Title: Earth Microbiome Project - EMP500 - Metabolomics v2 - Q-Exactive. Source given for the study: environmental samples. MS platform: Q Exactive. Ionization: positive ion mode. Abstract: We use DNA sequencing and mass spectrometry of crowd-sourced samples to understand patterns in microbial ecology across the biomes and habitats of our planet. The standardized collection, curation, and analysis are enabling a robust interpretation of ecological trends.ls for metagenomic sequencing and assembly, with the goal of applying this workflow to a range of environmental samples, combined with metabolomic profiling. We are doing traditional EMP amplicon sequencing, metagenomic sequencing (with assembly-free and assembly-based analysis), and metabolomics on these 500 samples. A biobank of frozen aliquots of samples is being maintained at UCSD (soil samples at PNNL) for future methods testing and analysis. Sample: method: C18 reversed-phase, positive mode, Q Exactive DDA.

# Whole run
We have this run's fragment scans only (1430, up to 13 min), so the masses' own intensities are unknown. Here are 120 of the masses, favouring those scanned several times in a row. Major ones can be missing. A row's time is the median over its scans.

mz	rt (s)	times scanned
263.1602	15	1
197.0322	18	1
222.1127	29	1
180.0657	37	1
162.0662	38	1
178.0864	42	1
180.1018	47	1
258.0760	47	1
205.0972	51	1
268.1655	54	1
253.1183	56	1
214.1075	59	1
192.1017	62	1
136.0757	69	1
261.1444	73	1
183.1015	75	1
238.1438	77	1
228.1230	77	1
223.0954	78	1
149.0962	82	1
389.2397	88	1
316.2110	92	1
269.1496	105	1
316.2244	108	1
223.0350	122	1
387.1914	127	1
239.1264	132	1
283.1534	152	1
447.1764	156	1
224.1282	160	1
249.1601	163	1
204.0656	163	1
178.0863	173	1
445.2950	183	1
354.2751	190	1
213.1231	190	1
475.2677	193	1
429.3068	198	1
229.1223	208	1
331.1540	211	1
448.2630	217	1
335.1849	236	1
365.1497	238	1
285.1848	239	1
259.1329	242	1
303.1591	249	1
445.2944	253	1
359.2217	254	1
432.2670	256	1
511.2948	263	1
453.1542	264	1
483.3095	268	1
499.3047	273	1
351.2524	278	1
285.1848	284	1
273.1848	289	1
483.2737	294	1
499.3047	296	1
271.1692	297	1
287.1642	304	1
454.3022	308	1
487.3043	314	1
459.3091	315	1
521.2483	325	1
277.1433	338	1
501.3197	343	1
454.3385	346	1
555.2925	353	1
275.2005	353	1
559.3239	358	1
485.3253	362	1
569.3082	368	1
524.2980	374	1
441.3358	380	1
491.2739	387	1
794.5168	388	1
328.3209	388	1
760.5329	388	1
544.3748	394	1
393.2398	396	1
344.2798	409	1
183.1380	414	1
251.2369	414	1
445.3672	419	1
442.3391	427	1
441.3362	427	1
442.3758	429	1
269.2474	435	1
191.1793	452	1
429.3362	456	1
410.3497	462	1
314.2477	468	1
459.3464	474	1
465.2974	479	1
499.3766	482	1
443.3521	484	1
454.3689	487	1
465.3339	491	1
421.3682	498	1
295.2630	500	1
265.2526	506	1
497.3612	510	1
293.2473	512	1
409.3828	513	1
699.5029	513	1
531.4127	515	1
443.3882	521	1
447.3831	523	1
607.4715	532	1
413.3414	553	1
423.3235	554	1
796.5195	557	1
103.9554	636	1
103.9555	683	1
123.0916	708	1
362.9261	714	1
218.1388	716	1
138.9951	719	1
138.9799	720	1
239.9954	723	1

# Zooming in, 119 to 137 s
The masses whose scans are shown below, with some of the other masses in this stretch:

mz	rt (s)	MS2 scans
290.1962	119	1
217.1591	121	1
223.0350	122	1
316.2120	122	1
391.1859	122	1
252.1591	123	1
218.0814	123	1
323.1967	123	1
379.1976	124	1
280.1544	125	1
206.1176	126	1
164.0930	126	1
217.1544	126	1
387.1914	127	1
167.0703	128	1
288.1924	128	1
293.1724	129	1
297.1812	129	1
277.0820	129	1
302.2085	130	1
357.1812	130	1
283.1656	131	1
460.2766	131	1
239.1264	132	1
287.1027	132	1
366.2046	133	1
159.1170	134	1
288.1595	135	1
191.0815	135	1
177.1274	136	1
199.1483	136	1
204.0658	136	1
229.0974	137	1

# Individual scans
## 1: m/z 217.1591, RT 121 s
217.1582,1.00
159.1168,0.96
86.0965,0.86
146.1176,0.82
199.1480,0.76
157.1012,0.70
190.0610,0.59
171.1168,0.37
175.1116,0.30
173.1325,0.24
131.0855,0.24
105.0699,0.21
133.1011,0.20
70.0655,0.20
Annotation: Losses from the precursor: H2O to 199.1480, C3H6 to 175.1116, C2H6O to 171.1168. By mass alone: 171.1168 C13H15+, 157.1012 C12H13+, 131.0855 C10H11+, 105.0699 C8H9+. No formula scored well. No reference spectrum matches.

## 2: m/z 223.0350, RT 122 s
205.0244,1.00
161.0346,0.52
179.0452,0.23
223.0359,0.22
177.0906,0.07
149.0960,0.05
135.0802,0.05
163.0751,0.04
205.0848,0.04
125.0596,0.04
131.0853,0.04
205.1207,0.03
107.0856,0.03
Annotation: Likely formula C9H6N2O5 ([M+H]+, ion C9H7N2O5+).
Peak assignments:
- m/z 223.0359 C9H7N2O5+ (precursor)
- m/z 205.0244 C9H5N2O4+ (loss of H2O)
- m/z 179.0452 C8H7N2O3+ (loss of CO2)
- m/z 161.0346 C8H5N2O2+ (loss of CH2O3)

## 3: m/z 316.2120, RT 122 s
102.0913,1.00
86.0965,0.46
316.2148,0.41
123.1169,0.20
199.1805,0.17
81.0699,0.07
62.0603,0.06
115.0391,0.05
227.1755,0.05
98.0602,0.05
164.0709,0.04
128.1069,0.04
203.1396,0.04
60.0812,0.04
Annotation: Likely formula C16H29NO5 ([M+H]+, ion C16H30NO5+). Class: Fatty Acyls.
Chance of each structure for C16H29NO5 [M+H]+:
- 10% COC(=O)CCC(=O)OCCN1C(C)(C)CC(O)CC1(C)C
- 4% CC1(C)CC(OC(=O)CCCC(=O)O)CC(C)(C)N1CCO (in silico)
- 4% COC(=O)CCC(=O)OC1CC(C)(C)N(CCO)C(C)(C)C1 (in silico)
- 82% none of these
Peak assignments:
- m/z 316.2148 C16H30NO5+ (precursor)
- m/z 164.0709 C9H10NO2+
- m/z 115.0391 C5H7O3+
- m/z 102.0913 C5H12NO+
- m/z 98.0602 C5H8NO+
- m/z 86.0965 C5H12N+
- m/z 81.0699 C6H9+
- m/z 62.0603 C2H8NO+

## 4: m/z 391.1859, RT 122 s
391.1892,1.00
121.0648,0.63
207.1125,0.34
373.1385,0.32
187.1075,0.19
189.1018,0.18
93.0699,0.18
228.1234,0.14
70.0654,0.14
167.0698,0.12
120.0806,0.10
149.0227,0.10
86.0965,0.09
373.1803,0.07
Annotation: By mass alone: 121.0648 C8H9O+, 120.0806 C8H10N+, 93.0699 C7H9+, 86.0965 C5H12N+, 70.0654 C4H8N+. No formula scored well. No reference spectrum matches.

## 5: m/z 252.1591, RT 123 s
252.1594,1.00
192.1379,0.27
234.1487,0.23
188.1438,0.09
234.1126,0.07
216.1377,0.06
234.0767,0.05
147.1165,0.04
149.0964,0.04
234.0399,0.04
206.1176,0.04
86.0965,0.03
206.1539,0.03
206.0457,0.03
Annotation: Likely formula C14H21NO3 ([M+H]+, ion C14H22NO3+).
Peak assignments:
- m/z 252.1594 C14H22NO3+ (precursor)
- m/z 234.1487 C14H20NO2+ (loss of H2O)
- m/z 216.1377 C14H18NO+ (loss of 2 H2O)
- m/z 206.1539 C13H20NO+ (loss of CH2O2)
- m/z 206.1176 C12H16NO2+ (loss of C2H6O)
- m/z 192.1379 C12H18NO+ (loss of C2H4O2)
- m/z 188.1438 C13H18N+ (loss of CH2O2 + H2O)
- m/z 149.0964 C10H13O+ (loss of C4H9NO2)
- m/z 86.0965 C5H12N+ (loss of C9H10O3)

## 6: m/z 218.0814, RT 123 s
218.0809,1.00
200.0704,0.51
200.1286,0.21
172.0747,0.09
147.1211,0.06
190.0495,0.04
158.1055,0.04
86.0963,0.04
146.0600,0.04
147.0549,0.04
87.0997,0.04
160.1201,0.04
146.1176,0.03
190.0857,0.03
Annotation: Composition C12H12NO3+; not identified further.
Peak assignments:
- m/z 218.0809 C12H12NO3+ (precursor)
- m/z 200.0704 C12H10NO2+ (loss of H2O)
- m/z 190.0857 C11H12NO2+ (loss of CO)
- m/z 190.0495 C10H8NO3+ (loss of C2H4)
- m/z 146.0600 C9H8NO+ (loss of C3H4O2)

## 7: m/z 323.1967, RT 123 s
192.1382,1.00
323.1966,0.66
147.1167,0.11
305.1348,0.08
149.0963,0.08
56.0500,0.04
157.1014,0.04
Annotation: Ion formula probably C17H27N2O4+.
Peak assignments:
- m/z 323.1966 C17H27N2O4+ (precursor)
- m/z 192.1382 C12H18NO+ (loss of C5H9NO3)
- m/z 149.0963 C10H13O+ (loss of C7H14N2O3)
- m/z 56.0500 C3H6N+

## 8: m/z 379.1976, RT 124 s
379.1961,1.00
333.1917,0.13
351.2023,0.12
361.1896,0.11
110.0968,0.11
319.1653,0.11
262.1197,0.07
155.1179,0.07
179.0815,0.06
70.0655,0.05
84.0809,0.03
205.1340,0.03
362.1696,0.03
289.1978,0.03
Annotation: Ion formula probably C18H27N4O5+.
Peak assignments:
- m/z 379.1961 C18H27N4O5+ (precursor)
- m/z 351.2023 C17H27N4O4+ (loss of CO)
- m/z 333.1917 C17H25N4O3+ (loss of CH2O2)
- m/z 319.1653 C17H23N2O4+ (loss of CH4N2O)
- m/z 262.1197 C15H18O4+•
- m/z 205.1340 C12H17N2O+ (loss of C6H10N2O4)
- m/z 179.0815 C9H11N2O2+
- m/z 155.1179 C8H15N2O+
- m/z 110.0968 C7H12N+
- m/z 84.0809 C5H10N+
- m/z 70.0655 C4H8N+

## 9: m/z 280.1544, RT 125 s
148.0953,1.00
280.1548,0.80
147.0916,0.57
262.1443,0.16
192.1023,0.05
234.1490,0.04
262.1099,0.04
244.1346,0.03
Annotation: Ion formula probably C15H22NO4+. Some main peaks are unassigned, so the spectrum may be mixed.

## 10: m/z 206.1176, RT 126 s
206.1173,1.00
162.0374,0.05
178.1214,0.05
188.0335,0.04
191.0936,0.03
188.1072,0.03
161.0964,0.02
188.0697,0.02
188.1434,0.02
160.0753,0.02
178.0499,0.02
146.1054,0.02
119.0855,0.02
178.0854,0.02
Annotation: Ion formula probably C12H16NO2+.

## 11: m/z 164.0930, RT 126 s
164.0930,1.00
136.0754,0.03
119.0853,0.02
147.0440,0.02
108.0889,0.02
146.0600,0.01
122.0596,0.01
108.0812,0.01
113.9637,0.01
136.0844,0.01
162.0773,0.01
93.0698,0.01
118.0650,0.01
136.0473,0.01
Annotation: Ion formula probably C7H10N5+.

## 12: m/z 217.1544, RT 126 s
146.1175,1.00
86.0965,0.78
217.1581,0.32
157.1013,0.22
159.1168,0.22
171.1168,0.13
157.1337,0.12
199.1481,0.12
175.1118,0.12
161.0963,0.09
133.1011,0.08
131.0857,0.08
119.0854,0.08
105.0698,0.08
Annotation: Likely formula C10H20N2O3 ([M+H]+, ion C10H21N2O3+). Class: Carboxylic acids and derivatives.
Peak assignments:
- m/z 157.1337 C8H17N2O+ (loss of C2H4O2)
- m/z 146.1175 C7H16NO2+ (loss of C3H5NO)
- m/z 119.0854 C9H11+
- m/z 105.0698 C8H9+
- m/z 86.0965 C5H12N+ (loss of C5H9NO3)

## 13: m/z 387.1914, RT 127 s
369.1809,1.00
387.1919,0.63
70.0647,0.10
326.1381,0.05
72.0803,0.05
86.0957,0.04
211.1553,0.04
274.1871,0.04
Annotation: Likely formula C21H26N2O5 ([M+H]+, ion C21H27N2O5+).
Peak assignments:
- m/z 387.1919 C21H27N2O5+ (precursor)
- m/z 369.1809 C21H25N2O4+ (loss of H2O)
- m/z 326.1381 C19H20NO4+ (loss of C2H7NO)
- m/z 86.0957 C5H12N+
- m/z 72.0803 C4H10N+
- m/z 70.0647 C4H8N+

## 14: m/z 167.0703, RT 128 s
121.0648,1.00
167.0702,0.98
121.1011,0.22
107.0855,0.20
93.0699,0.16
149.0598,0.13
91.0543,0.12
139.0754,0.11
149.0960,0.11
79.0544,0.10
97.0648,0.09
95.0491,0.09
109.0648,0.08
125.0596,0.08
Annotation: Likely formula C9H10O3 ([M+H]+, ion C9H11O3+).
Peak assignments:
- m/z 167.0702 C9H11O3+ (precursor)
- m/z 149.0598 C9H9O2+ (loss of H2O)
- m/z 139.0754 C8H11O2+ (loss of CO)
- m/z 125.0596 C7H9O2+ (loss of C2H2O)
- m/z 121.0648 C8H9O+ (loss of CH2O2)
- m/z 109.0648 C7H9O+ (loss of C2H2O2)
- m/z 97.0648 C6H9O+ (loss of C3H2O2)
- m/z 95.0491 C6H7O+ (loss of C3H4O2)
- m/z 93.0699 C7H9+ (loss of C2H2O3)
- m/z 91.0543 C7H7+ (loss of C2H4O3)
- m/z 79.0544 C6H7+ (loss of C3H4O3)

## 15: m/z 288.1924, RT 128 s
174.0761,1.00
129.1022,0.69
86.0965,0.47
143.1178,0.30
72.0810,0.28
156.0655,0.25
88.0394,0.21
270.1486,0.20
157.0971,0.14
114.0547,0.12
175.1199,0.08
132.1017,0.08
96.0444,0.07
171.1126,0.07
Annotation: Likely formula C13H25N3O4 ([M+H]+, ion C13H26N3O4+). This scan alone may not settle the call.
Chance of each structure for C13H25N3O4 [M+H]+:
- 11% Val-Gly-Ile, CCC(C)C(NC(=O)CNC(=O)C(N)C(C)C)C(=O)O
- 9% Val-Gly-Leu, CC(C)CC(NC(=O)CNC(=O)C(N)C(C)C)C(=O)O
- 3% Gly-Val-Leu, CC(C)CC(NC(=O)C(NC(=O)CN)C(C)C)C(=O)O
- 77% none of these
Peak assignments:
- m/z 174.0761 C7H12NO4+ (loss of C6H14N2)
- m/z 171.1126 C8H15N2O2+ (loss of C5H11NO2)
- m/z 157.0971 C7H13N2O2+ (loss of C6H13NO2)
- m/z 156.0655 C7H10NO3+ (loss of C6H16N2O)
- m/z 143.1178 C7H15N2O+ (loss of C6H11NO3)
- m/z 132.1017 C6H14NO2+ (loss of C7H12N2O2)
- m/z 129.1022 C6H13N2O+ (loss of C7H13NO3)
- m/z 114.0547 C5H8NO2+ (loss of C8H18N2O2)
- m/z 96.0444 C5H6NO+ (loss of C8H20N2O3)
- m/z 88.0394 C3H6NO2+
- m/z 86.0965 C5H12N+
- m/z 72.0810 C4H10N+

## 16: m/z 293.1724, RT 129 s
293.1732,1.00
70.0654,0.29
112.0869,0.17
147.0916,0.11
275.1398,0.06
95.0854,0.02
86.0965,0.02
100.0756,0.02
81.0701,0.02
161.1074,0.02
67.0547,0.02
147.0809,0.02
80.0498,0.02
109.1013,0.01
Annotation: By mass alone: 161.1074 C10H13N2+, 147.0916 C9H11N2+, 112.0869 C5H10N3+, 109.1013 C8H13+, 100.0756 C5H10NO+, 95.0854 C7H11+, 86.0965 C5H12N+, 81.0701 C6H9+, 80.0498 C5H6N+, 70.0654 C4H8N+, 67.0547 C5H7+. No formula scored well. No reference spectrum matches.

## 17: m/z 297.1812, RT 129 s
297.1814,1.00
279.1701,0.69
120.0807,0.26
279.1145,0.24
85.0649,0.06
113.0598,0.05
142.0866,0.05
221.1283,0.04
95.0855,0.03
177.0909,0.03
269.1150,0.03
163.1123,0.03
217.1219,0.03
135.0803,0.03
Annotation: Ion formula probably C15H25N2O4+. The call may need more than this one scan.
Peak assignments:
- m/z 297.1814 C15H25N2O4+ (precursor)
- m/z 279.1701 C15H23N2O3+ (loss of H2O)
- m/z 221.1283 C12H17N2O2+ (loss of C3H8O2)
- m/z 177.0909 C11H13O2+ (loss of C4H12N2O2)
- m/z 163.1123 C11H15O+ (loss of C4H10N2O3)
- m/z 142.0866 C7H12NO2+ (loss of C8H13NO2)
- m/z 120.0807 C8H10N+ (loss of C7H15NO4)
- m/z 113.0598 C6H9O2+ (loss of C9H16N2O2)
- m/z 95.0855 C7H11+
- m/z 85.0649 C5H9O+

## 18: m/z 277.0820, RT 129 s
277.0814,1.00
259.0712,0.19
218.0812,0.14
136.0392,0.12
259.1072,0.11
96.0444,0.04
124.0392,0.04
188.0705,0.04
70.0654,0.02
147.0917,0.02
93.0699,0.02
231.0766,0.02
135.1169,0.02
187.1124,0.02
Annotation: Composition C13H13N2O5+; not identified further.
Peak assignments:
- m/z 277.0814 C13H13N2O5+ (precursor)
- m/z 259.0712 C13H11N2O4+ (loss of H2O)
- m/z 231.0766 C12H11N2O3+ (loss of CH2O2)
- m/z 218.0812 C12H12NO3+ (loss of CHNO2)
- m/z 188.0705 C11H10NO2+ (loss of C2H3NO3)
- m/z 147.0917 C9H11N2+ (loss of C4H2O5)
- m/z 136.0392 C7H6NO2+ (loss of C6H7NO3)
- m/z 124.0392 C6H6NO2+ (loss of C7H7NO3)
- m/z 96.0444 C5H6NO+ (loss of C8H7NO4)
- m/z 93.0699 C7H9+ (loss of C6H4N2O5)
- m/z 70.0654 C4H8N+

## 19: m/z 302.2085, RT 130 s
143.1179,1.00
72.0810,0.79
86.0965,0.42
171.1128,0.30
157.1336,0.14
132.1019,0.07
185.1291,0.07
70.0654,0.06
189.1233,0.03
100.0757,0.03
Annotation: Likely formula C14H27N3O4 ([M+H]+, ion C14H28N3O4+).
Chance of each structure for C14H27N3O4 [M+H]+:
- 18% Ala-Val-Ile, CCC(C)C(NC(=O)C(NC(=O)C(C)N)C(C)C)C(=O)O
- 12% Ala-Val-Leu, CC(C)CC(NC(=O)C(NC(=O)C(C)N)C(C)C)C(=O)O
- 70% none of these
Peak assignments:
- m/z 185.1291 C9H17N2O2+ (loss of C5H11NO2)
- m/z 171.1128 C8H15N2O2+ (loss of C6H13NO2)
- m/z 157.1336 C8H17N2O+ (loss of C6H11NO3)
- m/z 143.1179 C7H15N2O+ (loss of C7H13NO3)
- m/z 132.1019 C6H14NO2+ (loss of C8H14N2O2)
- m/z 86.0965 C5H12N+
- m/z 72.0810 C4H10N+
- m/z 70.0654 C4H8N+

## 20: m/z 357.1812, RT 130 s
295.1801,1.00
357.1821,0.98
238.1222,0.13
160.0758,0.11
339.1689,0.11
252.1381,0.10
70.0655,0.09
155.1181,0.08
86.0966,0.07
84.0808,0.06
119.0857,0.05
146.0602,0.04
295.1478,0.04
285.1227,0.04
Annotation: Likely formula C20H24N2O4 ([M+H]+, ion C20H25N2O4+).
Peak assignments:
- m/z 357.1821 C20H25N2O4+ (precursor)
- m/z 295.1801 C19H23N2O+ (loss of CH2O3)
- m/z 252.1381 C17H18NO+ (loss of C3H7NO3)
- m/z 238.1222 C16H16NO+ (loss of C4H9NO3)
- m/z 160.0758 C10H10NO+ (loss of C10H15NO3)
- m/z 155.1181 C8H15N2O+
- m/z 146.0602 C9H8NO+
- m/z 119.0857 C9H11+
- m/z 86.0966 C5H12N+
- m/z 84.0808 C5H10N+
- m/z 70.0655 C4H8N+

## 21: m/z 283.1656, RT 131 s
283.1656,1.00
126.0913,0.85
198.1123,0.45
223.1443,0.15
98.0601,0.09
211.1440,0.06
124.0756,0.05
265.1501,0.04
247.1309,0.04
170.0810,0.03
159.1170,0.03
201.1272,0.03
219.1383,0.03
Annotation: Losses from the precursor: C2H4O2 to 223.1443. By mass alone: 126.0913 C7H12NO+, 124.0756 C7H10NO+, 98.0601 C5H8NO+. Candidate ion formulas, none certain: C14H23N2O4+, score 0.30. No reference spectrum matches.

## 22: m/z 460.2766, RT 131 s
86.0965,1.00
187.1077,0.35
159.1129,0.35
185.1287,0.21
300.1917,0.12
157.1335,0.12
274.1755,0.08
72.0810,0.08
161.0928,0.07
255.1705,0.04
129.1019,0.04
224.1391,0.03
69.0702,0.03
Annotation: Likely formula C20H37N5O7 ([M+H]+, ion C20H38N5O7+). Class: Carboxylic acids and derivatives.
Chance of each structure for C20H37N5O7 [M+H]+:
- 11% CCC(C)C(NC(=O)C(NC(=O)C(N)CO)C(C)C)C(=O)NC(C)C(=O)NC(C)C(=O)O (in silico)
- 89% none of these
Peak assignments:
- m/z 300.1917 C14H26N3O4+ (loss of C6H12N2O3)
- m/z 274.1755 C12H24N3O4+ (loss of C8H14N2O3)
- m/z 187.1077 C8H15N2O3+
- m/z 185.1287 C9H17N2O2+
- m/z 161.0928 C6H13N2O3+
- m/z 157.1335 C8H17N2O+
- m/z 86.0965 C5H12N+
- m/z 72.0810 C4H10N+

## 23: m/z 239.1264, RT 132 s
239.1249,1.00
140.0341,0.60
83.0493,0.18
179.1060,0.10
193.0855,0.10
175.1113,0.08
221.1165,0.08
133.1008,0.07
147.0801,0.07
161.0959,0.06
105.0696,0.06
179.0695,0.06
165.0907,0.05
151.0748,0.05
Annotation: Losses from the precursor: H2O to 221.1165, C2H6O to 193.0855, C2H4O2 to 179.1060, CH2O2 + H2O to 175.1113. By mass alone: 147.0801 C10H11O+, 105.0696 C8H9+, 83.0493 C5H7O+. No formula scored well. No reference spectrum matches.

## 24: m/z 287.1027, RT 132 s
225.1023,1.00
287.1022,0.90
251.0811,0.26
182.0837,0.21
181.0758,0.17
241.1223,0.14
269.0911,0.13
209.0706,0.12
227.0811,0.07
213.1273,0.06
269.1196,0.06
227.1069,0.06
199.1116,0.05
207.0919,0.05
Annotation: Likely formula C15H14N2O4 ([M+H]+, ion C15H15N2O4+). Class: Harmala alkaloids.
Chance of each structure for C15H14N2O4 [M+H]+:
- 7% O=C(O)CC(O)C(O)c1nccc2c1[nH]c1ccccc12 (in silico)
- 3% COc1ccc2c(c1)[nH]c1c(C(O)CC(=O)O)nccc12 (in silico)
- 90% none of these
Peak assignments:
- m/z 287.1022 C15H15N2O4+ (precursor)
- m/z 269.0911 C15H13N2O3+ (loss of H2O)
- m/z 251.0811 C15H11N2O2+ (loss of 2 H2O)
- m/z 227.0811 C13H11N2O2+ (loss of C2H4O2)
- m/z 225.1023 C14H13N2O+ (loss of CH2O3)
- m/z 209.0706 C13H9N2O+ (loss of C2H6O3)
- m/z 207.0919 C14H11N2+ (loss of CH4O4)
- m/z 199.1116 C14H15O+ (loss of CN2O3)
- m/z 182.0837 C12H10N2+•
- m/z 181.0758 C12H9N2+ (loss of C3H6O4)

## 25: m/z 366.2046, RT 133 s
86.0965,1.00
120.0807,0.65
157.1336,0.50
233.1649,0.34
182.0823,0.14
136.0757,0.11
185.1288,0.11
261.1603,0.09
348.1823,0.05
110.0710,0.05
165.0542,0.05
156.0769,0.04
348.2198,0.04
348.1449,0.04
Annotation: By mass alone: 157.1336 C8H17N2O+, 136.0757 C8H10NO+, 120.0807 C8H10N+, 86.0965 C5H12N+. No formula scored well. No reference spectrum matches.

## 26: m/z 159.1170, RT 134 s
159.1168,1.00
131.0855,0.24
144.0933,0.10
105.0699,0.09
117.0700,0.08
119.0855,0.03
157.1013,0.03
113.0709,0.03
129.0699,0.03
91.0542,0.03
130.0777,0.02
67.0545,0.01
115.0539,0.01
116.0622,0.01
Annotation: Composition C12H15+; not identified further.
Peak assignments:
- m/z 144.0933 C11H12+•
- m/z 131.0855 C10H11+ (loss of C2H4)
- m/z 129.0699 C10H9+ (loss of C2H6)
- m/z 119.0855 C9H11+ (loss of C3H4)
- m/z 117.0700 C9H9+ (loss of C3H6)
- m/z 105.0699 C8H9+ (loss of C4H6)
- m/z 91.0542 C7H7+ (loss of C5H8)
- m/z 67.0545 C5H7+ (loss of C7H8)

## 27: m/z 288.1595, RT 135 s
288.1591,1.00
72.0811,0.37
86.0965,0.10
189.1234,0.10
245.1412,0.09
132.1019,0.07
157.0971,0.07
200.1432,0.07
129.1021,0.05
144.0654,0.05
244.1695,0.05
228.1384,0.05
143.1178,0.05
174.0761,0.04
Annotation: Ion formula probably C17H22NO3+.
Peak assignments:
- m/z 288.1591 C17H22NO3+ (precursor)
- m/z 245.1412 C15H19NO2+•
- m/z 244.1695 C16H22NO+ (loss of CO2)
- m/z 228.1384 C15H18NO+ (loss of C2H4O2)
- m/z 200.1432 C14H18N+ (loss of C3H4O3)
- m/z 144.0654 C6H10NO3+ (loss of C11H12)
- m/z 132.1019 C6H14NO2+ (loss of C11H8O)
- m/z 86.0965 C5H12N+
- m/z 72.0811 C4H10N+

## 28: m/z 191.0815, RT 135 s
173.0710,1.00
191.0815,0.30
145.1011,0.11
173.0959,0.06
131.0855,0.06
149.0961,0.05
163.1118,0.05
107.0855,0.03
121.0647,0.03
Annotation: Likely formula C10H10N2O2 ([M+H]+, ion C10H11N2O2+).
Chance of each structure for C10H10N2O2 [M+H]+:
- 12% 2-[(1S)-1-hydroxyethyl]-1H-quinazolin-4-one, CC(O)c1nc(O)c2ccccc2n1
- 6% O=c1[nH]c2cccc3c2n1CCC3O
- 4% 2-hydroxy-2,3-dihydro-1H-pyrazolo[1,2-a]indazol-5-one, O=c1c2ccccc2n2n1CC(O)C2
- 78% none of these
Peak assignments:
- m/z 191.0815 C10H11N2O2+ (precursor)
- m/z 173.0710 C10H9N2O+ (loss of H2O)

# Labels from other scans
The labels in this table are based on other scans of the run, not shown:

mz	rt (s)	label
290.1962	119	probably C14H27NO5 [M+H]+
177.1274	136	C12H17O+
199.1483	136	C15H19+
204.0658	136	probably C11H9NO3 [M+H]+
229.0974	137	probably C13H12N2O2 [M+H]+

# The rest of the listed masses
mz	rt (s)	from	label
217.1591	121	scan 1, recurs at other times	unknown (perhaps background, or a peak's tail)
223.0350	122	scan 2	probably C9H6N2O5 [M+H]+
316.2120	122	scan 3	probably C16H29NO5 [M+H]+
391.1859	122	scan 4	unknown
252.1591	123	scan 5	probably C14H21NO3 [M+H]+
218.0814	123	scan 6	C12H12NO3+
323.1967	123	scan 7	tentatively C17H27N2O4+
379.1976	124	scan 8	tentatively C18H27N4O5+
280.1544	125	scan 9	tentatively C15H22NO4+ (the spectrum may be mixed)
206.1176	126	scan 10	tentatively C12H16NO2+
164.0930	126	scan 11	tentatively C7H10N5+
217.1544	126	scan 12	probably C10H20N2O3 [M+H]+
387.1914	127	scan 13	probably C21H26N2O5 [M+H]+
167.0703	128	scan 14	probably C9H10O3 [M+H]+
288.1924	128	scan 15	probably C13H25N3O4 [M+H]+
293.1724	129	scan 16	unknown
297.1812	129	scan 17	tentatively C15H25N2O4+
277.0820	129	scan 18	C13H13N2O5+
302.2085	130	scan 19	probably C14H27N3O4 [M+H]+
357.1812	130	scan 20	probably C20H24N2O4 [M+H]+
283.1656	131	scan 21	unknown
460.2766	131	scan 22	probably C20H37N5O7 [M+H]+
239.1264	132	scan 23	unknown
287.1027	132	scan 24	probably C15H14N2O4 [M+H]+
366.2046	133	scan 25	unknown
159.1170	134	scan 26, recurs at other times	C12H15+ (perhaps background, or a peak's tail)
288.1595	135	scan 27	tentatively C17H22NO3+
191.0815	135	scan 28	probably C10H10N2O2 [M+H]+